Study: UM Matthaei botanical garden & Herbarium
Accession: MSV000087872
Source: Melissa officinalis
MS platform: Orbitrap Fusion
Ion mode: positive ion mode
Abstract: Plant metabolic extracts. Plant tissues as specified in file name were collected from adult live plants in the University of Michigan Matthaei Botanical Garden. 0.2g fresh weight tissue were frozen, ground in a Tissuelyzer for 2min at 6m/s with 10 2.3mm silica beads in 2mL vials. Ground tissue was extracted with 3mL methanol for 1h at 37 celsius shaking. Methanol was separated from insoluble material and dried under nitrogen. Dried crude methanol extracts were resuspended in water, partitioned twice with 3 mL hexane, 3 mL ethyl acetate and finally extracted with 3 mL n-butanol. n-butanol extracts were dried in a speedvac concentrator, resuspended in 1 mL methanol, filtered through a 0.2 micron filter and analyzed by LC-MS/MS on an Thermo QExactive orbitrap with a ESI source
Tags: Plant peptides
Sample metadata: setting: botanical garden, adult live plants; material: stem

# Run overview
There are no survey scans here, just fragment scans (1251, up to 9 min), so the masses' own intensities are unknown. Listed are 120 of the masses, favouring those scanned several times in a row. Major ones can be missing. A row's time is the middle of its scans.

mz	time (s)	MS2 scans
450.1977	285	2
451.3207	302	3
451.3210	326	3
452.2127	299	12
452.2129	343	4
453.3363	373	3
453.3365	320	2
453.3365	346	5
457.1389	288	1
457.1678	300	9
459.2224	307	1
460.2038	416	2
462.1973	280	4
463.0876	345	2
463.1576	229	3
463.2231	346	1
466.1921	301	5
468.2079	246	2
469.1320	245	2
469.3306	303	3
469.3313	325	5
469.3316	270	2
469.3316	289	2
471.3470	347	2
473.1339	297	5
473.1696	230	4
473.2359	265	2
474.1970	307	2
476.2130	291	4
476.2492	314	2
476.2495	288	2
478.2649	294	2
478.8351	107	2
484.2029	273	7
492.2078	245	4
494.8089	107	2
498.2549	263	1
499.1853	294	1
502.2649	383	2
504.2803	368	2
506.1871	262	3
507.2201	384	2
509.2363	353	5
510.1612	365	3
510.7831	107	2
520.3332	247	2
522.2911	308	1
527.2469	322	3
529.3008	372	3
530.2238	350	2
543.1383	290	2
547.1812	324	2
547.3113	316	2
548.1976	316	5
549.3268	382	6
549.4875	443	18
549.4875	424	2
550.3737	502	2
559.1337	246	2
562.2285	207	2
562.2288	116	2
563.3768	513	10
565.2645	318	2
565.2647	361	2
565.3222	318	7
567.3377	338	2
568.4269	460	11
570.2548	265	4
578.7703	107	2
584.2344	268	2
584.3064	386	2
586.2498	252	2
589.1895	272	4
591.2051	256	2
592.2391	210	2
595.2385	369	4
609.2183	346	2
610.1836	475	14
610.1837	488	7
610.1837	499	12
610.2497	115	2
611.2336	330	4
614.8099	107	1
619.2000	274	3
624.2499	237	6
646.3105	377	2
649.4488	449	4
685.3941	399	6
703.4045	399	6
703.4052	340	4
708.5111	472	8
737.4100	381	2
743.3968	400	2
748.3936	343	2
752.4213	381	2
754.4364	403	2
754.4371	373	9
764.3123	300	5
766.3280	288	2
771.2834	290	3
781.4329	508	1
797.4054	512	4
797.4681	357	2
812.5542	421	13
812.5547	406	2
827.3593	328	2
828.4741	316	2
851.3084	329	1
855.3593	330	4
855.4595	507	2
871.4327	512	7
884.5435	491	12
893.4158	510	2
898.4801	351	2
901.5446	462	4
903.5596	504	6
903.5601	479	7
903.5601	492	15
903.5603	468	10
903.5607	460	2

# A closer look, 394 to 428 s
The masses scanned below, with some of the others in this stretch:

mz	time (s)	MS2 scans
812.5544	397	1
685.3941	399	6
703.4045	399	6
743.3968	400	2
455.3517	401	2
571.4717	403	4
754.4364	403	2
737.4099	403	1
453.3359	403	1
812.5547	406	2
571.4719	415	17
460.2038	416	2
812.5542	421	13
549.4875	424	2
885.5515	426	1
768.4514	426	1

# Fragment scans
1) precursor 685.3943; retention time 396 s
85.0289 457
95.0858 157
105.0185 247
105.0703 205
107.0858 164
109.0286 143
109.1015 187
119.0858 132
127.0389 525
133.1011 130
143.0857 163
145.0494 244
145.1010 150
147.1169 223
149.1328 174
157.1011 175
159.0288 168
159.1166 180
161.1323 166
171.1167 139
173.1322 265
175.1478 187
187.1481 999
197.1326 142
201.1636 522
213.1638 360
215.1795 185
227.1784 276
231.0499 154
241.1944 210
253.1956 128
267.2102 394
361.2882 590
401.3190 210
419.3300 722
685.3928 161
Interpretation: Tentative formulas, best first: C39H57O10+, score 0.69. The first would be C39H56O10 as [M+H]+. Assuming C39H57O10+: assigned product ions: 419.3300 C30H43O+, 401.3190 C30H41+, 361.2882 C27H37+, 267.2102 C20H27+, 253.1956 C19H25+, 241.1944 C18H25+, 231.0499 C9H11O7+, 215.1795 C16H23+, 213.1638 C16H21+, 201.1636 C15H21+, 197.1326 C15H17+, 187.1481 C14H19+, 175.1478 C13H19+, 173.1322 C13H17+, 171.1167 C13H15+, 161.1323 C12H17+, 159.1166 C12H15+, 159.0288 C6H7O5+, 157.1011 C12H13+, 149.1328 C11H17+, 147.1169 C11H15+, 145.1010 C11H13+, 145.0494 C6H9O4+, 143.0857 C11H11+, 133.1011 C10H13+, 127.0389 C6H7O3+, 119.0858 C9H11+, 109.1015 C8H13+, 109.0286 C6H5O2+, 107.0858 C8H11+, 105.0703 C8H9+, 105.0185 C3H5O4+, 95.0858 C7H11+, 85.0289 C4H5O2+. Mass differences fit C12H20O10 to 361.2882.

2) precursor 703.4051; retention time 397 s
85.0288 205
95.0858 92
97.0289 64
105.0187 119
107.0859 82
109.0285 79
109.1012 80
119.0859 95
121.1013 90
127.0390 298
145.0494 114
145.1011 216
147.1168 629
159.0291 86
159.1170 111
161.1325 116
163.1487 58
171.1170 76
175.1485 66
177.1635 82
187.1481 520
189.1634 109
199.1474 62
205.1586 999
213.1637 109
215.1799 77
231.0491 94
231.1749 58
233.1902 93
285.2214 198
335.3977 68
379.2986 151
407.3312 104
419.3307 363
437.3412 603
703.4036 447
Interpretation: Ion formula probably C39H59O11+.
Peak formulas, by exact mass: m/z 703.4036 C39H59O11+ precursor; m/z 437.3412 C30H45O2+; m/z 419.3307 C30H43O+; m/z 407.3312 C29H43O+; m/z 379.2986 C27H39O+; m/z 285.2214 C20H29O+; m/z 233.1902 C16H25O+; m/z 231.1749 C16H23O+; m/z 231.0491 C9H11O7+; m/z 215.1799 C16H23+; m/z 213.1637 C16H21+; m/z 205.1586 C14H21O+; m/z 199.1474 C15H19+; m/z 189.1634 C14H21+; m/z 187.1481 C14H19+; m/z 177.1635 C13H21+; m/z 175.1485 C13H19+; m/z 171.1170 C13H15+; m/z 163.1487 C12H19+; m/z 161.1325 C12H17+; m/z 159.1170 C12H15+; m/z 159.0291 C6H7O5+; m/z 147.1168 C11H15+; m/z 145.1011 C11H13+; m/z 145.0494 C6H9O4+; m/z 127.0390 C6H7O3+; m/z 121.1013 C9H13+; m/z 119.0859 C9H11+; m/z 109.1012 C8H13+; m/z 109.0285 C6H5O2+; m/z 107.0859 C8H11+; m/z 105.0187 C3H5O4+; m/z 97.0289 C5H5O2+; m/z 95.0858 C7H11+; m/z 85.0288 C4H5O2+

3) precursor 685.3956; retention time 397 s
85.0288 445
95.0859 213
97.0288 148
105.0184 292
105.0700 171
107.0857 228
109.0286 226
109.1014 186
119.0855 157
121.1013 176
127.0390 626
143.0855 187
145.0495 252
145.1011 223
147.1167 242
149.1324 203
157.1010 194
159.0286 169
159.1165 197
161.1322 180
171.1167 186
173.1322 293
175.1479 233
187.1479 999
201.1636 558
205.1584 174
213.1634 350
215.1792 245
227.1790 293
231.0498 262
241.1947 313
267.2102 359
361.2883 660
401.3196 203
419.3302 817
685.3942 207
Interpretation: Ion formula probably C37H58NaO10+. Another ion of the same compound would help confirm this.
Peak formulas, by exact mass: m/z 685.3942 C37H58NaO10+ precursor; m/z 267.2102 C20H27+; m/z 241.1947 C18H25+; m/z 231.0498 C9H11O7+; m/z 227.1790 C17H23+; m/z 215.1792 C16H23+; m/z 213.1634 C16H21+; m/z 205.1584 C14H21O+; m/z 201.1636 C15H21+; m/z 187.1479 C14H19+; m/z 175.1479 C13H19+; m/z 173.1322 C13H17+; m/z 171.1167 C13H15+; m/z 161.1322 C12H17+; m/z 159.1165 C12H15+; m/z 159.0286 C6H7O5+; m/z 157.1010 C12H13+; m/z 149.1324 C11H17+; m/z 147.1167 C11H15+; m/z 145.1011 C11H13+; m/z 145.0495 C6H9O4+; m/z 143.0855 C11H11+; m/z 127.0390 C6H7O3+; m/z 121.1013 C9H13+; m/z 119.0855 C9H11+; m/z 109.1014 C8H13+; m/z 109.0286 C6H5O2+; m/z 107.0857 C8H11+; m/z 105.0700 C8H9+; m/z 105.0184 C3H5O4+; m/z 97.0288 C5H5O2+; m/z 95.0859 C7H11+; m/z 85.0288 C4H5O2+

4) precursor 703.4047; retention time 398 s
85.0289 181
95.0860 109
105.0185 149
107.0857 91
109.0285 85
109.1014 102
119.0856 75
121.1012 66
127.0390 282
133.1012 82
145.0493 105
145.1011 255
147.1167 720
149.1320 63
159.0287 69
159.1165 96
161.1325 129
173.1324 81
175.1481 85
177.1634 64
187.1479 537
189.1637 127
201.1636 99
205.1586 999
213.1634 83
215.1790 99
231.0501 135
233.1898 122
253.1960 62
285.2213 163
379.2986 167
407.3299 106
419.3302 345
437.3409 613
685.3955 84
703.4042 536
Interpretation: Ion formula probably C39H59O11+.
Peak formulas, by exact mass: m/z 703.4042 C39H59O11+ precursor; m/z 685.3955 C39H57O10+ (loss of H2O); m/z 437.3409 C30H45O2+; m/z 419.3302 C30H43O+; m/z 407.3299 C29H43O+; m/z 379.2986 C27H39O+; m/z 285.2213 C20H29O+; m/z 253.1960 C19H25+; m/z 233.1898 C16H25O+; m/z 231.0501 C9H11O7+; m/z 215.1790 C16H23+; m/z 213.1634 C16H21+; m/z 205.1586 C14H21O+; m/z 201.1636 C15H21+; m/z 189.1637 C14H21+; m/z 187.1479 C14H19+; m/z 177.1634 C13H21+; m/z 175.1481 C13H19+; m/z 173.1324 C13H17+; m/z 161.1325 C12H17+; m/z 159.1165 C12H15+; m/z 159.0287 C6H7O5+; m/z 149.1320 C11H17+; m/z 147.1167 C11H15+; m/z 145.1011 C11H13+; m/z 145.0493 C6H9O4+; m/z 133.1012 C10H13+; m/z 127.0390 C6H7O3+; m/z 121.1012 C9H13+; m/z 119.0856 C9H11+; m/z 109.1014 C8H13+; m/z 109.0285 C6H5O2+; m/z 107.0857 C8H11+; m/z 105.0185 C3H5O4+; m/z 95.0860 C7H11+; m/z 85.0289 C4H5O2+

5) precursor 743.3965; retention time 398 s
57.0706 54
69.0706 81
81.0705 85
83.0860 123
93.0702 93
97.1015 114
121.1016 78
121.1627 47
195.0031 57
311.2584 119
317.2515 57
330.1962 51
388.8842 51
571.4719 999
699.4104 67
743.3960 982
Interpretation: Ion formula C39H60NaO12+; adduct and structure open. Another ion of the same compound would help confirm this.

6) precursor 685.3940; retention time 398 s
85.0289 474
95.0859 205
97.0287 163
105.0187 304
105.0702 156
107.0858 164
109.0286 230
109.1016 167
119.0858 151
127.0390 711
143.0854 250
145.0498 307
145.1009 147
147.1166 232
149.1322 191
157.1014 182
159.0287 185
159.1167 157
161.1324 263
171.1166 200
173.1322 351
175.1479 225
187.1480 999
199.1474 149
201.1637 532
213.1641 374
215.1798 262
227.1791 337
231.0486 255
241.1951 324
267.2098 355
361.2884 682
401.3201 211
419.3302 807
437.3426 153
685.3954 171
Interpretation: Tentative formulas, best first: C39H57O10+, score 0.69. The first would be C39H56O10 as [M+H]+. Assuming C39H57O10+: fragments: 437.3426 C30H45O2+, 419.3302 C30H43O+, 401.3201 C30H41+, 361.2884 C27H37+, 267.2098 C20H27+, 241.1951 C18H25+, 227.1791 C17H23+, 215.1798 C16H23+, 213.1641 C16H21+, 201.1637 C15H21+, 199.1474 C15H19+, 187.1480 C14H19+, 175.1479 C13H19+, 173.1322 C13H17+, 171.1166 C13H15+, 161.1324 C12H17+, 159.1167 C12H15+, 159.0287 C6H7O5+, 157.1014 C12H13+, 149.1322 C11H17+, 147.1166 C11H15+, 145.1009 C11H13+, 145.0498 C6H9O4+, 143.0854 C11H11+, 127.0390 C6H7O3+, 119.0858 C9H11+, 109.1016 C8H13+, 109.0286 C6H5O2+, 107.0858 C8H11+, 105.0702 C8H9+, 105.0187 C3H5O4+, 97.0287 C5H5O2+, 95.0859 C7H11+, 85.0289 C4H5O2+. Mass differences fit C12H20O10 to 361.2884.

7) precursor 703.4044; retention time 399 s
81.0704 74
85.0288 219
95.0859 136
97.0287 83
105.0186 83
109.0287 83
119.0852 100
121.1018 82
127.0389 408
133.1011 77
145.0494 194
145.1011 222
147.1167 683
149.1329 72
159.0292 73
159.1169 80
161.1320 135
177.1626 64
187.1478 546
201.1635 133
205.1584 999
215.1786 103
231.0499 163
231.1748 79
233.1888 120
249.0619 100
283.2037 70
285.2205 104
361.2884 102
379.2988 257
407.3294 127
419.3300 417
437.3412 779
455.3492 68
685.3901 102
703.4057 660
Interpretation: Ion formula probably C39H59O11+.
Peak formulas, by exact mass: m/z 703.4057 C39H59O11+ precursor; m/z 437.3412 C30H45O2+; m/z 419.3300 C30H43O+; m/z 407.3294 C29H43O+; m/z 379.2988 C27H39O+; m/z 361.2884 C27H37+; m/z 285.2205 C20H29O+; m/z 249.0619 C9H13O8+; m/z 231.1748 C16H23O+; m/z 231.0499 C9H11O7+; m/z 215.1786 C16H23+; m/z 205.1584 C14H21O+; m/z 201.1635 C15H21+; m/z 187.1478 C14H19+; m/z 161.1320 C12H17+; m/z 159.1169 C12H15+; m/z 159.0292 C6H7O5+; m/z 149.1329 C11H17+; m/z 147.1167 C11H15+; m/z 145.1011 C11H13+; m/z 145.0494 C6H9O4+; m/z 133.1011 C10H13+; m/z 127.0389 C6H7O3+; m/z 121.1018 C9H13+; m/z 119.0852 C9H11+; m/z 109.0287 C6H5O2+; m/z 105.0186 C3H5O4+; m/z 97.0287 C5H5O2+; m/z 95.0859 C7H11+; m/z 85.0288 C4H5O2+; m/z 81.0704 C6H9+

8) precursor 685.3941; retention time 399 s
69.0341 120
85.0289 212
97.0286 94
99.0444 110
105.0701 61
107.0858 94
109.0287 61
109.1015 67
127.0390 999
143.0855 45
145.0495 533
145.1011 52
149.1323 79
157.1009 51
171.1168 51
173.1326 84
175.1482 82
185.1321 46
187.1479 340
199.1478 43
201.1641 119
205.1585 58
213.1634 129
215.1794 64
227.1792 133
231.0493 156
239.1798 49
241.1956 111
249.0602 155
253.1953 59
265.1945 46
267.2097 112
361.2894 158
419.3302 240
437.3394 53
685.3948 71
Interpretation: Tentative formulas, best first: C39H57O10+, score 0.66; C32H62O13P+, score 0.10. The first would be C39H56O10 as [M+H]+. Assuming C39H57O10+: assigned product ions: 419.3302 C30H43O+, 361.2894 C27H37+, 267.2097 C20H27+, 265.1945 C20H25+, 253.1953 C19H25+, 249.0602 C9H13O8+, 241.1956 C18H25+, 239.1798 C18H23+, 231.0493 C9H11O7+, 227.1792 C17H23+, 215.1794 C16H23+, 213.1634 C16H21+, 205.1585 C14H21O+, 201.1641 C15H21+, 199.1478 C15H19+, 187.1479 C14H19+, 185.1321 C14H17+, 175.1482 C13H19+, 173.1326 C13H17+, 171.1168 C13H15+, 157.1009 C12H13+, 149.1323 C11H17+, 145.1011 C11H13+, 145.0495 C6H9O4+, 143.0855 C11H11+, 127.0390 C6H7O3+, 109.1015 C8H13+, 109.0287 C6H5O2+, 107.0858 C8H11+, 105.0701 C8H9+, 99.0444 C5H7O2+, 97.0286 C5H5O2+, 85.0289 C4H5O2+, 69.0341 C4H5O+. Mass differences fit C12H20O10 to 361.2894.

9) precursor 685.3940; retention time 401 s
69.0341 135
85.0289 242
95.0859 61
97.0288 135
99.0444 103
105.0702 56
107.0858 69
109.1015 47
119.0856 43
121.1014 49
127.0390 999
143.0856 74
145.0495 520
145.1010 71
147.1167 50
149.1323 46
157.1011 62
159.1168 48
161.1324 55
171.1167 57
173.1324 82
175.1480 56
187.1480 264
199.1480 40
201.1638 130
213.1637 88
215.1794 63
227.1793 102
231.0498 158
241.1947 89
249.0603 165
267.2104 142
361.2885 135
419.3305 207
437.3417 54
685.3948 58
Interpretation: Tentative formulas, best first: C39H57O10+, score 0.69. The first would be C39H56O10 as [M+H]+. Assuming C39H57O10+: assigned product ions: 437.3417 C30H45O2+, 419.3305 C30H43O+, 361.2885 C27H37+, 267.2104 C20H27+, 249.0603 C9H13O8+, 241.1947 C18H25+, 231.0498 C9H11O7+, 227.1793 C17H23+, 215.1794 C16H23+, 213.1637 C16H21+, 201.1638 C15H21+, 199.1480 C15H19+, 187.1480 C14H19+, 175.1480 C13H19+, 173.1324 C13H17+, 171.1167 C13H15+, 161.1324 C12H17+, 159.1168 C12H15+, 157.1011 C12H13+, 149.1323 C11H17+, 147.1167 C11H15+, 145.1010 C11H13+, 145.0495 C6H9O4+, 143.0856 C11H11+, 127.0390 C6H7O3+, 121.1014 C9H13+, 119.0856 C9H11+, 109.1015 C8H13+, 107.0858 C8H11+, 105.0702 C8H9+, 99.0444 C5H7O2+, 97.0288 C5H5O2+, 95.0859 C7H11+, 85.0289 C4H5O2+, 69.0341 C4H5O+. Mass differences fit C12H20O10 to 361.2885.

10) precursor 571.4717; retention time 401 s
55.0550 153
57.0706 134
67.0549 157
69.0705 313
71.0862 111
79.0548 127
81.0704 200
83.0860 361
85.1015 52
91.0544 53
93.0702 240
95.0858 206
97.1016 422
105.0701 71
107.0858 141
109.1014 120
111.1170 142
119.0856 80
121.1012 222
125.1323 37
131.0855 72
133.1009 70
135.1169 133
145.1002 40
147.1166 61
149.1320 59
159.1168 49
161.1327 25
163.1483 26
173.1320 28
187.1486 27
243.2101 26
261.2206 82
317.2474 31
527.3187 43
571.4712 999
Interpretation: Ion formula probably C37H63O4+.
Peak formulas, by exact mass: m/z 571.4712 C37H63O4+ precursor; m/z 317.2474 C21H33O2+; m/z 261.2206 C18H29O+; m/z 243.2101 C18H27+; m/z 187.1486 C14H19+; m/z 173.1320 C13H17+; m/z 163.1483 C12H19+; m/z 161.1327 C12H17+; m/z 159.1168 C12H15+; m/z 149.1320 C11H17+; m/z 147.1166 C11H15+; m/z 135.1169 C10H15+; m/z 133.1009 C10H13+; m/z 131.0855 C10H11+; m/z 125.1323 C9H17+; m/z 121.1012 C9H13+; m/z 119.0856 C9H11+; m/z 111.1170 C8H15+; m/z 109.1014 C8H13+; m/z 107.0858 C8H11+; m/z 105.0701 C8H9+; m/z 97.1016 C7H13+; m/z 95.0858 C7H11+; m/z 93.0702 C7H9+; m/z 91.0544 C7H7+; m/z 85.1015 C6H13+; m/z 83.0860 C6H11+; m/z 81.0704 C6H9+; m/z 79.0548 C6H7+; m/z 71.0862 C5H11+; m/z 69.0705 C5H9+; m/z 67.0549 C5H7+; m/z 57.0706 C4H9+; m/z 55.0550 C4H7+

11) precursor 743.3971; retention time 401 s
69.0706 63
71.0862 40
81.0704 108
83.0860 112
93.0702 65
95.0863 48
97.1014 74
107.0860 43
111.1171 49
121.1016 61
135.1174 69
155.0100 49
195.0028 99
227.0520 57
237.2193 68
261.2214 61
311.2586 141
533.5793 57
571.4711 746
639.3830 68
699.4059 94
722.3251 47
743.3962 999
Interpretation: Ion formula probably C39H60NaO12+. Another ion of the same compound would help confirm this.

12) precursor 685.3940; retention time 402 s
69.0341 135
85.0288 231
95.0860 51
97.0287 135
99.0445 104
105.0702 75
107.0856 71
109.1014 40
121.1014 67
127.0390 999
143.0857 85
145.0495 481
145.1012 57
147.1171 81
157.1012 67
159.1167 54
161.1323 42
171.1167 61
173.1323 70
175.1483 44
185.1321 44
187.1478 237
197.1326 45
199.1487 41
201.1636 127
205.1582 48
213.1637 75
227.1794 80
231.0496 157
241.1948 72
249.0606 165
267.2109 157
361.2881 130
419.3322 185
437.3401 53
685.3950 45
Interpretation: Tentative formulas, best first: C39H57O10+, score 0.66. The first would be C39H56O10 as [M+H]+. Assuming C39H57O10+: fragments: 437.3401 C30H45O2+, 419.3322 C30H43O+, 361.2881 C27H37+, 267.2109 C20H27+, 249.0606 C9H13O8+, 241.1948 C18H25+, 231.0496 C9H11O7+, 227.1794 C17H23+, 213.1637 C16H21+, 205.1582 C14H21O+, 201.1636 C15H21+, 199.1487 C15H19+, 197.1326 C15H17+, 187.1478 C14H19+, 185.1321 C14H17+, 175.1483 C13H19+, 173.1323 C13H17+, 171.1167 C13H15+, 161.1323 C12H17+, 159.1167 C12H15+, 157.1012 C12H13+, 147.1171 C11H15+, 145.1012 C11H13+, 145.0495 C6H9O4+, 143.0857 C11H11+, 127.0390 C6H7O3+, 121.1014 C9H13+, 109.1014 C8H13+, 107.0856 C8H11+, 105.0702 C8H9+, 99.0445 C5H7O2+, 97.0287 C5H5O2+, 95.0860 C7H11+, 85.0288 C4H5O2+, 69.0341 C4H5O+. Mass differences fit C12H20O10 to 361.2881.

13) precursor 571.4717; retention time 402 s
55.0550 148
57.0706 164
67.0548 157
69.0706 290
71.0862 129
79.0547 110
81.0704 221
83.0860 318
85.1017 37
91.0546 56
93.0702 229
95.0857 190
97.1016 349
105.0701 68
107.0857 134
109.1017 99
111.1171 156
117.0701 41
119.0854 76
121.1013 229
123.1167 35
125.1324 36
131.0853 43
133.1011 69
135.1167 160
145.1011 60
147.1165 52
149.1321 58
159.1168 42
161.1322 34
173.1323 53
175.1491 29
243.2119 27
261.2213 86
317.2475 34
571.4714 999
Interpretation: Ion formula probably C37H63O4+.
Peak formulas, by exact mass: m/z 571.4714 C37H63O4+ precursor; m/z 317.2475 C21H33O2+; m/z 261.2213 C18H29O+; m/z 243.2119 C18H27+; m/z 175.1491 C13H19+; m/z 173.1323 C13H17+; m/z 161.1322 C12H17+; m/z 159.1168 C12H15+; m/z 149.1321 C11H17+; m/z 147.1165 C11H15+; m/z 145.1011 C11H13+; m/z 135.1167 C10H15+; m/z 133.1011 C10H13+; m/z 131.0853 C10H11+; m/z 125.1324 C9H17+; m/z 123.1167 C9H15+; m/z 121.1013 C9H13+; m/z 119.0854 C9H11+; m/z 117.0701 C9H9+; m/z 111.1171 C8H15+; m/z 109.1017 C8H13+; m/z 107.0857 C8H11+; m/z 105.0701 C8H9+; m/z 97.1016 C7H13+; m/z 95.0857 C7H11+; m/z 93.0702 C7H9+; m/z 91.0546 C7H7+; m/z 85.1017 C6H13+; m/z 83.0860 C6H11+; m/z 81.0704 C6H9+; m/z 79.0547 C6H7+; m/z 71.0862 C5H11+; m/z 69.0706 C5H9+; m/z 67.0548 C5H7+; m/z 57.0706 C4H9+; m/z 55.0550 C4H7+

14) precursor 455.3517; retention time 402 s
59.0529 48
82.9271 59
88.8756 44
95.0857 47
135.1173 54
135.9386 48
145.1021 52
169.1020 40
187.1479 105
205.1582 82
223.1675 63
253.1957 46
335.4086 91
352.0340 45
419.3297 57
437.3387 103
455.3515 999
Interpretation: Ion formula C30H47O3+; adduct and structure open.

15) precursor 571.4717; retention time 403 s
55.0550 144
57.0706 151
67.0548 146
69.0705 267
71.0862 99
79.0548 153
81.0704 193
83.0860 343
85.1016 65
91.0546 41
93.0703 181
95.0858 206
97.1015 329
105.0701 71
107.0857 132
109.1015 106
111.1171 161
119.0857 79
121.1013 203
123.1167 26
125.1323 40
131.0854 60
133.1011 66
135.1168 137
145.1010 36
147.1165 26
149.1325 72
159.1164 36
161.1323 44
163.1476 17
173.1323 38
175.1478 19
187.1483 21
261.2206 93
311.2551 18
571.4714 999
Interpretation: Ion formula probably C37H63O4+.
Peak formulas, by exact mass: m/z 571.4714 C37H63O4+ precursor; m/z 261.2206 C18H29O+; m/z 187.1483 C14H19+; m/z 175.1478 C13H19+; m/z 173.1323 C13H17+; m/z 163.1476 C12H19+; m/z 161.1323 C12H17+; m/z 159.1164 C12H15+; m/z 149.1325 C11H17+; m/z 147.1165 C11H15+; m/z 145.1010 C11H13+; m/z 135.1168 C10H15+; m/z 133.1011 C10H13+; m/z 131.0854 C10H11+; m/z 125.1323 C9H17+; m/z 123.1167 C9H15+; m/z 121.1013 C9H13+; m/z 119.0857 C9H11+; m/z 111.1171 C8H15+; m/z 109.1015 C8H13+; m/z 107.0857 C8H11+; m/z 105.0701 C8H9+; m/z 97.1015 C7H13+; m/z 95.0858 C7H11+; m/z 93.0703 C7H9+; m/z 91.0546 C7H7+; m/z 85.1016 C6H13+; m/z 83.0860 C6H11+; m/z 81.0704 C6H9+; m/z 79.0548 C6H7+; m/z 71.0862 C5H11+; m/z 69.0705 C5H9+; m/z 67.0548 C5H7+; m/z 57.0706 C4H9+; m/z 55.0550 C4H7+

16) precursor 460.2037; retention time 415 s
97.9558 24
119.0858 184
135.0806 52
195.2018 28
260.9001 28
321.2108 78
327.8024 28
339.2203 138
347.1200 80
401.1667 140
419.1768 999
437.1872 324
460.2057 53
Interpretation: By mass alone: 135.0806 C9H11O+, 119.0858 C9H11+.

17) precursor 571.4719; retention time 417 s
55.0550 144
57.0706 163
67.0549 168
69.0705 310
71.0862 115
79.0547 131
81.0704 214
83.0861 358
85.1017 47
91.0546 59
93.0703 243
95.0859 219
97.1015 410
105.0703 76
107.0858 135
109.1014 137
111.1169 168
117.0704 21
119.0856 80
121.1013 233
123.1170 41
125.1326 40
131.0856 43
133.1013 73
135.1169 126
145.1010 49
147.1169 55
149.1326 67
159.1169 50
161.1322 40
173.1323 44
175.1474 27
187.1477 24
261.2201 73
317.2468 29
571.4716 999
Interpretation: Ion formula probably C37H63O4+.
Peak formulas, by exact mass: m/z 571.4716 C37H63O4+ precursor; m/z 317.2468 C21H33O2+; m/z 187.1477 C14H19+; m/z 175.1474 C13H19+; m/z 173.1323 C13H17+; m/z 161.1322 C12H17+; m/z 159.1169 C12H15+; m/z 149.1326 C11H17+; m/z 147.1169 C11H15+; m/z 145.1010 C11H13+; m/z 135.1169 C10H15+; m/z 133.1013 C10H13+; m/z 131.0856 C10H11+; m/z 125.1326 C9H17+; m/z 123.1170 C9H15+; m/z 121.1013 C9H13+; m/z 119.0856 C9H11+; m/z 117.0704 C9H9+; m/z 111.1169 C8H15+; m/z 109.1014 C8H13+; m/z 107.0858 C8H11+; m/z 105.0703 C8H9+; m/z 97.1015 C7H13+; m/z 95.0859 C7H11+; m/z 93.0703 C7H9+; m/z 91.0546 C7H7+; m/z 85.1017 C6H13+; m/z 83.0861 C6H11+; m/z 81.0704 C6H9+; m/z 79.0547 C6H7+; m/z 71.0862 C5H11+; m/z 69.0705 C5H9+; m/z 67.0549 C5H7+; m/z 57.0706 C4H9+; m/z 55.0550 C4H7+

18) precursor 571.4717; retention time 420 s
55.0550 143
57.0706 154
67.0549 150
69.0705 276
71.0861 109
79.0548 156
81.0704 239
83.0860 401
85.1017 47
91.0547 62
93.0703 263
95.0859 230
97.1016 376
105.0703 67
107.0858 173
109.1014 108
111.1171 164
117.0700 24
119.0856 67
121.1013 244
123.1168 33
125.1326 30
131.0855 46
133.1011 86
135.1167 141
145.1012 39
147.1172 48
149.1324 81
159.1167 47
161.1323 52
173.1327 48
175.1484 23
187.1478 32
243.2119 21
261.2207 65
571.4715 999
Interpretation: Ion formula probably C35H64NaO4+. Another ion of the same compound would help confirm this.
Peak formulas, by exact mass: m/z 571.4715 C35H64NaO4+ precursor; m/z 261.2207 C18H29O+; m/z 243.2119 C18H27+; m/z 187.1478 C14H19+; m/z 175.1484 C13H19+; m/z 173.1327 C13H17+; m/z 161.1323 C12H17+; m/z 159.1167 C12H15+; m/z 149.1324 C11H17+; m/z 147.1172 C11H15+; m/z 145.1012 C11H13+; m/z 135.1167 C10H15+; m/z 133.1011 C10H13+; m/z 131.0855 C10H11+; m/z 125.1326 C9H17+; m/z 123.1168 C9H15+; m/z 121.1013 C9H13+; m/z 119.0856 C9H11+; m/z 117.0700 C9H9+; m/z 111.1171 C8H15+; m/z 109.1014 C8H13+; m/z 107.0858 C8H11+; m/z 105.0703 C8H9+; m/z 97.1016 C7H13+; m/z 95.0859 C7H11+; m/z 93.0703 C7H9+; m/z 91.0547 C7H7+; m/z 85.1017 C6H13+; m/z 83.0860 C6H11+; m/z 81.0704 C6H9+; m/z 79.0548 C6H7+; m/z 71.0861 C5H11+; m/z 69.0705 C5H9+; m/z 67.0549 C5H7+; m/z 57.0706 C4H9+; m/z 55.0550 C4H7+

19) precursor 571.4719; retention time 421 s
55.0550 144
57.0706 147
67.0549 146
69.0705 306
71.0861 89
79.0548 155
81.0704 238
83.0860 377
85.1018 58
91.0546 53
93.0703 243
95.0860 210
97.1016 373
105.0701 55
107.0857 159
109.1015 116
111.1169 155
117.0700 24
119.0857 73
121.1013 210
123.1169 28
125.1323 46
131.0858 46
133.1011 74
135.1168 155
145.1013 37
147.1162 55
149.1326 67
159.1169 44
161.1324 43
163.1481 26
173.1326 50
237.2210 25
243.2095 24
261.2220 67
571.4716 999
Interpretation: Ion formula probably C35H64NaO4+. Another ion of the same compound would help confirm this.
Peak formulas, by exact mass: m/z 571.4716 C35H64NaO4+ precursor; m/z 261.2220 C18H29O+; m/z 237.2210 C16H29O+; m/z 173.1326 C13H17+; m/z 163.1481 C12H19+; m/z 161.1324 C12H17+; m/z 159.1169 C12H15+; m/z 149.1326 C11H17+; m/z 147.1162 C11H15+; m/z 145.1013 C11H13+; m/z 135.1168 C10H15+; m/z 133.1011 C10H13+; m/z 131.0858 C10H11+; m/z 125.1323 C9H17+; m/z 123.1169 C9H15+; m/z 121.1013 C9H13+; m/z 119.0857 C9H11+; m/z 117.0700 C9H9+; m/z 111.1169 C8H15+; m/z 109.1015 C8H13+; m/z 107.0857 C8H11+; m/z 105.0701 C8H9+; m/z 97.1016 C7H13+; m/z 95.0860 C7H11+; m/z 93.0703 C7H9+; m/z 91.0546 C7H7+; m/z 85.1018 C6H13+; m/z 83.0860 C6H11+; m/z 81.0704 C6H9+; m/z 79.0548 C6H7+; m/z 71.0861 C5H11+; m/z 69.0705 C5H9+; m/z 67.0549 C5H7+; m/z 57.0706 C4H9+; m/z 55.0550 C4H7+

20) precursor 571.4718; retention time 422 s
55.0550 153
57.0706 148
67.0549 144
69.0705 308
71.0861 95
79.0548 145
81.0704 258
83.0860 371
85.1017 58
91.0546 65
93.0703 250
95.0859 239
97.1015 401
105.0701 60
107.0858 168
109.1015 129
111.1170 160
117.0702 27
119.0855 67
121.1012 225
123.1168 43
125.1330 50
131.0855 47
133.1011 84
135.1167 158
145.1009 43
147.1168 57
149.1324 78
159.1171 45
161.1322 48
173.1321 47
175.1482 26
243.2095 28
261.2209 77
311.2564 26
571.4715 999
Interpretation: Ion formula probably C35H64NaO4+. Another ion of the same compound would help confirm this.
Peak formulas, by exact mass: m/z 571.4715 C35H64NaO4+ precursor; m/z 311.2564 C17H36NaO3+; m/z 261.2209 C18H29O+; m/z 175.1482 C13H19+; m/z 173.1321 C13H17+; m/z 161.1322 C12H17+; m/z 159.1171 C12H15+; m/z 149.1324 C11H17+; m/z 147.1168 C11H15+; m/z 145.1009 C11H13+; m/z 135.1167 C10H15+; m/z 133.1011 C10H13+; m/z 131.0855 C10H11+; m/z 125.1330 C9H17+; m/z 123.1168 C9H15+; m/z 121.1012 C9H13+; m/z 119.0855 C9H11+; m/z 117.0702 C9H9+; m/z 111.1170 C8H15+; m/z 109.1015 C8H13+; m/z 107.0858 C8H11+; m/z 105.0701 C8H9+; m/z 97.1015 C7H13+; m/z 95.0859 C7H11+; m/z 93.0703 C7H9+; m/z 91.0546 C7H7+; m/z 85.1017 C6H13+; m/z 83.0860 C6H11+; m/z 81.0704 C6H9+; m/z 79.0548 C6H7+; m/z 71.0861 C5H11+; m/z 69.0705 C5H9+; m/z 67.0549 C5H7+; m/z 57.0706 C4H9+; m/z 55.0550 C4H7+

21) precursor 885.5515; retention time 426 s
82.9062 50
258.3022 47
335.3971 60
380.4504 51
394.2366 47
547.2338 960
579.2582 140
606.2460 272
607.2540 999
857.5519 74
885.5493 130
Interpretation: [M+H]+ of C55H72N4O6; a weak lead is Pheophytin-b, C=Cc1c(C)c2cc3nc(c4c5[nH]c(cc6nc(cc1[nH]2)C(C=O)=C6CC)c(C)c5C(=O)C4C(=O)OC)C(CCC(=O)OCC=C(C)CCCC(C)CCCC(C)CCCC(C)C)C3C or something close to it. Likely class: Tetrapyrroles and derivatives.
Peak formulas, by exact mass: m/z 885.5493 C55H73N4O6+ precursor; m/z 607.2540 C35H35N4O6+; m/z 606.2460 C35H34N4O6+•; m/z 579.2582 C34H35N4O5+; m/z 547.2338 C33H31N4O4+

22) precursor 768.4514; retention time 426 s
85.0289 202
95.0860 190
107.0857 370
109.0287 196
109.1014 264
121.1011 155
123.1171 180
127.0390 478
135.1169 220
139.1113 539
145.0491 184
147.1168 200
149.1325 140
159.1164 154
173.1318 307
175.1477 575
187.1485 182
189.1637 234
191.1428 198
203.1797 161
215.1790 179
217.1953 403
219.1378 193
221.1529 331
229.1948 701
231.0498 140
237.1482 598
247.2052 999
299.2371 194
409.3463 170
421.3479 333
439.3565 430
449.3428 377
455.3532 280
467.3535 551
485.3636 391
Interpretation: By mass alone: 173.1318 C13H17+, 159.1164 C12H15+, 149.1325 C11H17+, 147.1168 C11H15+, 135.1169 C10H15+, 123.1171 C9H15+, 121.1011 C9H13+, 109.1014 C8H13+, 109.0287 C6H5O2+, 107.0857 C8H11+, 95.0860 C7H11+, 85.0289 C4H5O2+.

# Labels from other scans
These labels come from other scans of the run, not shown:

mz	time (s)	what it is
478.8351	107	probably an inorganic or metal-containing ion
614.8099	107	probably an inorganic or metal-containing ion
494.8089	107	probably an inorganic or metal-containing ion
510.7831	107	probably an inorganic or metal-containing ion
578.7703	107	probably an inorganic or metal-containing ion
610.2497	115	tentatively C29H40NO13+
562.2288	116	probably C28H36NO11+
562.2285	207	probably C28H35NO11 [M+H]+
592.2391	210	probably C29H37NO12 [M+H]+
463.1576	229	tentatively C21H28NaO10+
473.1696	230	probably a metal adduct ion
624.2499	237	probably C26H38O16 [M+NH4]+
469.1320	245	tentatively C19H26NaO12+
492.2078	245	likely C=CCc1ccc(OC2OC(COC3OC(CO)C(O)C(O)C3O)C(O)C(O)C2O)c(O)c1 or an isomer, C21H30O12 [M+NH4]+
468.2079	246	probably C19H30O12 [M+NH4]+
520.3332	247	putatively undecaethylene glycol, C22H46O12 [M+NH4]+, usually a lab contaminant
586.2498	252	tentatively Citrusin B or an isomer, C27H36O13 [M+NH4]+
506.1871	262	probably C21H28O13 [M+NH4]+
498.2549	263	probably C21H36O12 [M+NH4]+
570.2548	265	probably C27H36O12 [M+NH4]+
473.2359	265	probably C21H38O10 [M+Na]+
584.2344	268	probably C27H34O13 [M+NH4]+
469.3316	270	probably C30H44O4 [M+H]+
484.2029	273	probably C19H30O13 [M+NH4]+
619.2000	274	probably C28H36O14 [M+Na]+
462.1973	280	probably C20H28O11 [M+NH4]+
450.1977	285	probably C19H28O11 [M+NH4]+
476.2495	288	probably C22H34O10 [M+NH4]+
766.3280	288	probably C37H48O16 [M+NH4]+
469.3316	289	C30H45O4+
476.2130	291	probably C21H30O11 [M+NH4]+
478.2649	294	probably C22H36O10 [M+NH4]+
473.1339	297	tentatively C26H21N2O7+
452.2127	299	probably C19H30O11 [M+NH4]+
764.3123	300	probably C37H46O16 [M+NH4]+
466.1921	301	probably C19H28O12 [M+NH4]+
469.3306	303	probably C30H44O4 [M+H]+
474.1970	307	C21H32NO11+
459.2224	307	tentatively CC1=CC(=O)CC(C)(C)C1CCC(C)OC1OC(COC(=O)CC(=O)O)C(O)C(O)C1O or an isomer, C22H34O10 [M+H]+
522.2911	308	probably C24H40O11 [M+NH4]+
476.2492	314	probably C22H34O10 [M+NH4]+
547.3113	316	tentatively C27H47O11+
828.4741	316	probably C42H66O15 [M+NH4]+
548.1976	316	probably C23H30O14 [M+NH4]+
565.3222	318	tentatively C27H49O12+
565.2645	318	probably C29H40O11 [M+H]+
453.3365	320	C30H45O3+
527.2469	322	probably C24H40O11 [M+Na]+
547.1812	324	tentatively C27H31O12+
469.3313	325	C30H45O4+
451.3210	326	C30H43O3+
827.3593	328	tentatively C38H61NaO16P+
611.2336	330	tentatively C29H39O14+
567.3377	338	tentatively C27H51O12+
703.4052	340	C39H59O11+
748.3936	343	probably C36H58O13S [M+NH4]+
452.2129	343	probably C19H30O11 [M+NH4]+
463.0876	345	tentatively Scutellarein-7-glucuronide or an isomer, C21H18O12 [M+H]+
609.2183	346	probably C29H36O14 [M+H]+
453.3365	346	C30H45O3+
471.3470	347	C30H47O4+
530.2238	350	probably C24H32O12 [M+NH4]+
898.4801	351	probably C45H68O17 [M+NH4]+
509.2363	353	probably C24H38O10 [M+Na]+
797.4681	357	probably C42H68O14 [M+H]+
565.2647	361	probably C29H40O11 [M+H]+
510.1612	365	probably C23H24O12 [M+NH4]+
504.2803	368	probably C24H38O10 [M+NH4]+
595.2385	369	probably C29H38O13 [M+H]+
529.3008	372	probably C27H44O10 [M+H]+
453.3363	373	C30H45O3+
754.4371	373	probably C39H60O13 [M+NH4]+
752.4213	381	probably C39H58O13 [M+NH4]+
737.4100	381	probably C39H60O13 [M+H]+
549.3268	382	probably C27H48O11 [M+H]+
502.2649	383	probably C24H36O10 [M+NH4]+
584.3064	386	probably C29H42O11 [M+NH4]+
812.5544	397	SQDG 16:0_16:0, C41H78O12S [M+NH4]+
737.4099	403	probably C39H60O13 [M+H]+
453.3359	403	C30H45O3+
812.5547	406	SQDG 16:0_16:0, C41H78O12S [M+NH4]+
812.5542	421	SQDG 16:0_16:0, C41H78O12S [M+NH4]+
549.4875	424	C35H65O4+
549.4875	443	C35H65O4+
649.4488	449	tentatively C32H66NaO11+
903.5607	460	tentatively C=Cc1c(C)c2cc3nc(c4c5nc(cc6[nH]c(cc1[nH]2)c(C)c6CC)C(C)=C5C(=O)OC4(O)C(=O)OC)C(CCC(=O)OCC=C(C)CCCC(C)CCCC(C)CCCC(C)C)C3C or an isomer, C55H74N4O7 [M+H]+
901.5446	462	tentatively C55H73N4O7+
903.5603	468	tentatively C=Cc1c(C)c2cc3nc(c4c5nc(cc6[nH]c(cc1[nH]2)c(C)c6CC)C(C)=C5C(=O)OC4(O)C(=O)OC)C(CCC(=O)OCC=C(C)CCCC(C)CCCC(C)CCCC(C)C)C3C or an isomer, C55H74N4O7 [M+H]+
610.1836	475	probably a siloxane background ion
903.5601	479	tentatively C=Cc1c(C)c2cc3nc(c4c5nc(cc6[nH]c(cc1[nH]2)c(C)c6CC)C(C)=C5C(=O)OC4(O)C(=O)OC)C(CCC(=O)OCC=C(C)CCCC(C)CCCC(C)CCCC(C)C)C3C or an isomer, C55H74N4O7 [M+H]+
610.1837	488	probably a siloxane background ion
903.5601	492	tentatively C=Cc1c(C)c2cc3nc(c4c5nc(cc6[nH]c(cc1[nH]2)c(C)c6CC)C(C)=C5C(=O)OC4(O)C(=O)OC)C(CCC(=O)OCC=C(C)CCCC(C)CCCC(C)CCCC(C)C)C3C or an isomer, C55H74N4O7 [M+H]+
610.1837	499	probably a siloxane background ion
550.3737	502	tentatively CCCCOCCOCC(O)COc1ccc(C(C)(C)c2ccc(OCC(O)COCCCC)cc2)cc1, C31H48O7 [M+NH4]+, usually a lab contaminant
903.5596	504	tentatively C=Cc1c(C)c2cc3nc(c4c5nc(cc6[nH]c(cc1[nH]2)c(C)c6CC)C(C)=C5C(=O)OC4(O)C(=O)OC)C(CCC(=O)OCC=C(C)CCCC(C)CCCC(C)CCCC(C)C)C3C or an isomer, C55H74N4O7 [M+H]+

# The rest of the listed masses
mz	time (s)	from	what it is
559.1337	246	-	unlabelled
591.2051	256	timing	probably [M+Na]+ of the molecule that gives 586.2498 (tentatively Citrusin B or an isomer)
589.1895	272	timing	probably [M+Na]+ of the molecule that gives 584.2344 (C27H34O13)
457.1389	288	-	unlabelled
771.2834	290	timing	probably [M+Na]+ of the molecule that gives 766.3280 (C37H48O16)
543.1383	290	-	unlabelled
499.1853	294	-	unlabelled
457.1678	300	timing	probably [M+Na]+ of the molecule that gives 452.2127 (C19H30O11)
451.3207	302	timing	probably [M+H-H2O]+ of the molecule that gives 469.3306 (C30H44O4)
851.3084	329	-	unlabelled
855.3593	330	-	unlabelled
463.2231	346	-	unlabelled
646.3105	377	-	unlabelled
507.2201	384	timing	probably [M+Na]+ of the molecule that gives 502.2649 (C24H36O10)
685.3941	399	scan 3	tentatively C37H58NaO10+
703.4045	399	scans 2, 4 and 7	tentatively C39H59O11+
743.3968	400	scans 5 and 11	probably C39H60NaO12+
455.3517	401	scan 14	probably C30H47O3+
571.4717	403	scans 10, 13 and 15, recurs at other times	tentatively C37H63O4+ (perhaps background, or a peak's tail)
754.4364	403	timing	probably [M+NH4]+ of the molecule that gives 737.4099 (C39H60O13)
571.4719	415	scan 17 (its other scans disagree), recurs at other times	tentatively C37H63O4+ (perhaps background, or a peak's tail)
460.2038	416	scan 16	unlabelled
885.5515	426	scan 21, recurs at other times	tentatively Pheophytin-b or an isomer, C55H72N4O6 [M+H]+ (perhaps background, or a peak's tail)
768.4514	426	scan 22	unlabelled
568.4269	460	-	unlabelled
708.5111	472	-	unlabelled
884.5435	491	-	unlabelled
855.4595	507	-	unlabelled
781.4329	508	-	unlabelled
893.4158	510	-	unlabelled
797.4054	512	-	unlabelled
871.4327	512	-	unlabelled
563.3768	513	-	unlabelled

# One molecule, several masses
- At 252 s, 2 masses probably come from one molecule, tentatively Citrusin B or an isomer (C27H36O13): 586.2498 [M+NH4]+ and 591.2051 [M+Na]+.
- At 268 s, 2 masses probably come from one molecule, C27H34O13: 584.2344 [M+NH4]+ and 589.1895 [M+Na]+.
- At 288 s, 2 masses probably come from one molecule, C37H48O16: 766.3280 [M+NH4]+ and 771.2834 [M+Na]+.
- At 299 s, 2 masses probably come from one molecule, C19H30O11: 452.2127 [M+NH4]+ and 457.1678 [M+Na]+.
- At 303 s, 2 masses probably come from one molecule, C30H44O4: 469.3306 [M+H]+ and 451.3207 [M+H-H2O]+.
- At 383 s, 2 masses probably come from one molecule, C24H36O10: 502.2649 [M+NH4]+ and 507.2201 [M+Na]+.
- At 403 s, 2 masses probably come from one molecule, C39H60O13: 737.4099 [M+H]+ and 754.4364 [M+NH4]+.